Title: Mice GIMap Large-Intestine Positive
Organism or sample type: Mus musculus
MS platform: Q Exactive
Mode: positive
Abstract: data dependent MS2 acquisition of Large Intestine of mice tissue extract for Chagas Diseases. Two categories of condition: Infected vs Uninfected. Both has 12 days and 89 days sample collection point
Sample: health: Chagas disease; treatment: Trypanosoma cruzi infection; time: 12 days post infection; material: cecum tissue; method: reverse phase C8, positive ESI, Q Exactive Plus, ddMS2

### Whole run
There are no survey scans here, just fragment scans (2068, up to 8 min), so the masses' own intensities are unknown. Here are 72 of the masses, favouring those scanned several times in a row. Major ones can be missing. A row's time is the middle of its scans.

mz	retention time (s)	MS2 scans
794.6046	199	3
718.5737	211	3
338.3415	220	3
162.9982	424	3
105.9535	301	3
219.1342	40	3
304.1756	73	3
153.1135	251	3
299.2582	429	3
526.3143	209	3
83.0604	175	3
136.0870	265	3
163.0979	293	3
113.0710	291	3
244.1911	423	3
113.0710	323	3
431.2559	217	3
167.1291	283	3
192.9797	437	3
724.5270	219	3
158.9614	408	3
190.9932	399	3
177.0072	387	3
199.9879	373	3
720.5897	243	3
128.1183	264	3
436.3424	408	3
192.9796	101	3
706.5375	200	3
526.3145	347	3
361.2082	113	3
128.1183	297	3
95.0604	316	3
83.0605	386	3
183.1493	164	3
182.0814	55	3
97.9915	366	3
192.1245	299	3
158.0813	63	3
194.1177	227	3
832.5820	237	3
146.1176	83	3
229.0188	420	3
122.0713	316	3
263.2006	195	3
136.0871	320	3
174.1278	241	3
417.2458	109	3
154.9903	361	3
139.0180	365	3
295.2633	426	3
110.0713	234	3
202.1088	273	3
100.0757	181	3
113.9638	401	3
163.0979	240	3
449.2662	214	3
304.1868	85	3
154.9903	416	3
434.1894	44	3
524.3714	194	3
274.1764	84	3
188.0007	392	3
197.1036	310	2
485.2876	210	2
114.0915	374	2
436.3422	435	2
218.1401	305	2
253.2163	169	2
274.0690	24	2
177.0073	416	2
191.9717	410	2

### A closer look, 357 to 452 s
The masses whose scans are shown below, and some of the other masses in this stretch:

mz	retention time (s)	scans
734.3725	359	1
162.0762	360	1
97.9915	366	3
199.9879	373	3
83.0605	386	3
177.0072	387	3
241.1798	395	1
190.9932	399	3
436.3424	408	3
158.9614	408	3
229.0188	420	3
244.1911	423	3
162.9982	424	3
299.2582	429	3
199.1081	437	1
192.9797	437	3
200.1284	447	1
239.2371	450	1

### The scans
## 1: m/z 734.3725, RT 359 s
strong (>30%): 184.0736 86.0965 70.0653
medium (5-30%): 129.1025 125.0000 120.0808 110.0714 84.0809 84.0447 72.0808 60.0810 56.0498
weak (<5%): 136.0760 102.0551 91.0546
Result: Small ions: 110.0714 C5H8N3+, 86.0965 C5H12N+, 84.0809 C5H10N+, 84.0447 C4H6NO+, 70.0653 C4H8N+. Possible markers: 84.0809 (lysine or pipecolate immonium), 70.0653 (proline immonium). Formula: undetermined. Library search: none.

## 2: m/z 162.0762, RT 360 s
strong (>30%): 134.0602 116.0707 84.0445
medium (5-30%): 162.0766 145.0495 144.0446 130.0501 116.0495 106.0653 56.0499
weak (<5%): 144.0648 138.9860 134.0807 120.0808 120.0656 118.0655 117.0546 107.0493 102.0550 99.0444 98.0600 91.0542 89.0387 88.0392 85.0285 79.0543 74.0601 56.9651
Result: Losses from the precursor: CH4O to 130.0501, CH2O2 to 116.0707. [M+H]+ of C6H11NO4; a weak lead is Glutamic acid gamma methyl ester, COC(=O)CCC(N)C(=O)O or something close to it. Estimated probability 0.61. Likely class: Carboxylic acids and derivatives.
Chance of each structure for C6H11NO4 [M+H]+:
Glutamic acid gamma methyl ester, COC(=O)CCC(N)C(=O)O (0.38)
Aminoadipate, NC(CCCC(=O)O)C(=O)O (0.04)
methyl glutamate, COC(=O)C(N)CCC(=O)O (0.03)
other (0.55)

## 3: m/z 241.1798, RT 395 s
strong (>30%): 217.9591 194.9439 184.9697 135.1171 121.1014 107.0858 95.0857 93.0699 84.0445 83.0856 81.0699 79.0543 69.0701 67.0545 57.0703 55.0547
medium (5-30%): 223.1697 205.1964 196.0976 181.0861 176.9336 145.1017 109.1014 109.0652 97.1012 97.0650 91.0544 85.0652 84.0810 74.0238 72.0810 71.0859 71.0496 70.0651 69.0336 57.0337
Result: Losses from the precursor: H2O to 223.1697. Small ions: 95.0857 C7H11+, 93.0699 C7H9+, 81.0699 C6H9+, 67.0545 C5H7+, 57.0703 C4H9+. Formula: undetermined. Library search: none.

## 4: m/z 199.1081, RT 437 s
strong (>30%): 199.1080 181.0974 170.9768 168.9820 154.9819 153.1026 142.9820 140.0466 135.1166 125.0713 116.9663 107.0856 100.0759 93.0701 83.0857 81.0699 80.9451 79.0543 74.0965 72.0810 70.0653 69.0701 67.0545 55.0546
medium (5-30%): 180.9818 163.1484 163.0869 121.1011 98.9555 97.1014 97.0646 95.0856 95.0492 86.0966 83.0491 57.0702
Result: Losses from the precursor: H2O to 181.0974, 2 H2O to 163.0869, CH2O2 to 153.1026, C5H7NO3 to 70.0653. Assigned product ions: 74.0965 C4H12N+, 70.0653 C4H8N+, 69.0701 C5H9+, 55.0546 C4H7+. Ion formula probably C9H15N2O3+. Estimated probability 0.79.
Chance of each structure for C9H14N2O3 [M+H]+:
Metharbital, CCC1(CC)C(=O)NC(=O)N(C)C1=O (0.10)
other (0.90)

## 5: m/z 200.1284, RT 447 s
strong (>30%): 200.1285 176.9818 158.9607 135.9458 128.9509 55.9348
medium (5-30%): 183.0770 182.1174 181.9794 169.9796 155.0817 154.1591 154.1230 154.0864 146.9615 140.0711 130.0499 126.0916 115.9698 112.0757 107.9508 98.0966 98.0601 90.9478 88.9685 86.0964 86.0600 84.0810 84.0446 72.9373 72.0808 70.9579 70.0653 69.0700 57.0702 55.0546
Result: Losses from the precursor: H2O to 182.1174, CH2O2 to 154.1230, C2H6O to 154.0864. Ion formula probably C10H18NO3+. The call may need more than this one scan. Some main peaks are unassigned, so the spectrum may be mixed.

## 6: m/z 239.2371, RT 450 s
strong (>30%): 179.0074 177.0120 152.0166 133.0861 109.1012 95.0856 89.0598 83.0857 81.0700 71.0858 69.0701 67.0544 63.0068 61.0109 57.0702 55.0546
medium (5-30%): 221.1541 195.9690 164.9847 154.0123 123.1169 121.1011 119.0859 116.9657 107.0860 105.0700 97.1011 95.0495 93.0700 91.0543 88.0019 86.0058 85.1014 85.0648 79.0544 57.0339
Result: Ion formula C16H31O+; adduct and structure open. Estimated probability 1.00.
Chance of each structure for C16H30O [M+H]+:
hexadec-1-yn-3-ol, C#CC(O)CCCCCCCCCCCCC (0.06)
hexadec-1-en-5-one, C=CCCC(=O)CCCCCCCCCCC (0.04)
other (0.90)

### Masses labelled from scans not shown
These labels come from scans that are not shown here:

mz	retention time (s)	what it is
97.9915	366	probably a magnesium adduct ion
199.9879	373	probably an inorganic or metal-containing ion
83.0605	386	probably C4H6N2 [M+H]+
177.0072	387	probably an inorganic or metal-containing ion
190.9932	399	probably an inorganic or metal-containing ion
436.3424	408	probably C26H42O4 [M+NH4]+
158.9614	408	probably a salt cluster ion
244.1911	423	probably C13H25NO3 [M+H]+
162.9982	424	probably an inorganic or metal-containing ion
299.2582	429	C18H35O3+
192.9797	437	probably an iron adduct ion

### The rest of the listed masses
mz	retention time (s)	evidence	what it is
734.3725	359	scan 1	not assigned
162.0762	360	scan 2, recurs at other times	tentatively Glutamic acid gamma methyl ester or an isomer, C6H11NO4 [M+H]+ (perhaps background, or a peak's tail)
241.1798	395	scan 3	not assigned
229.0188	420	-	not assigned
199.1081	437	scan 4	tentatively C9H15N2O3+
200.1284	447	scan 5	tentatively C10H18NO3+ (the spectrum may be mixed)
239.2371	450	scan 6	C16H31O+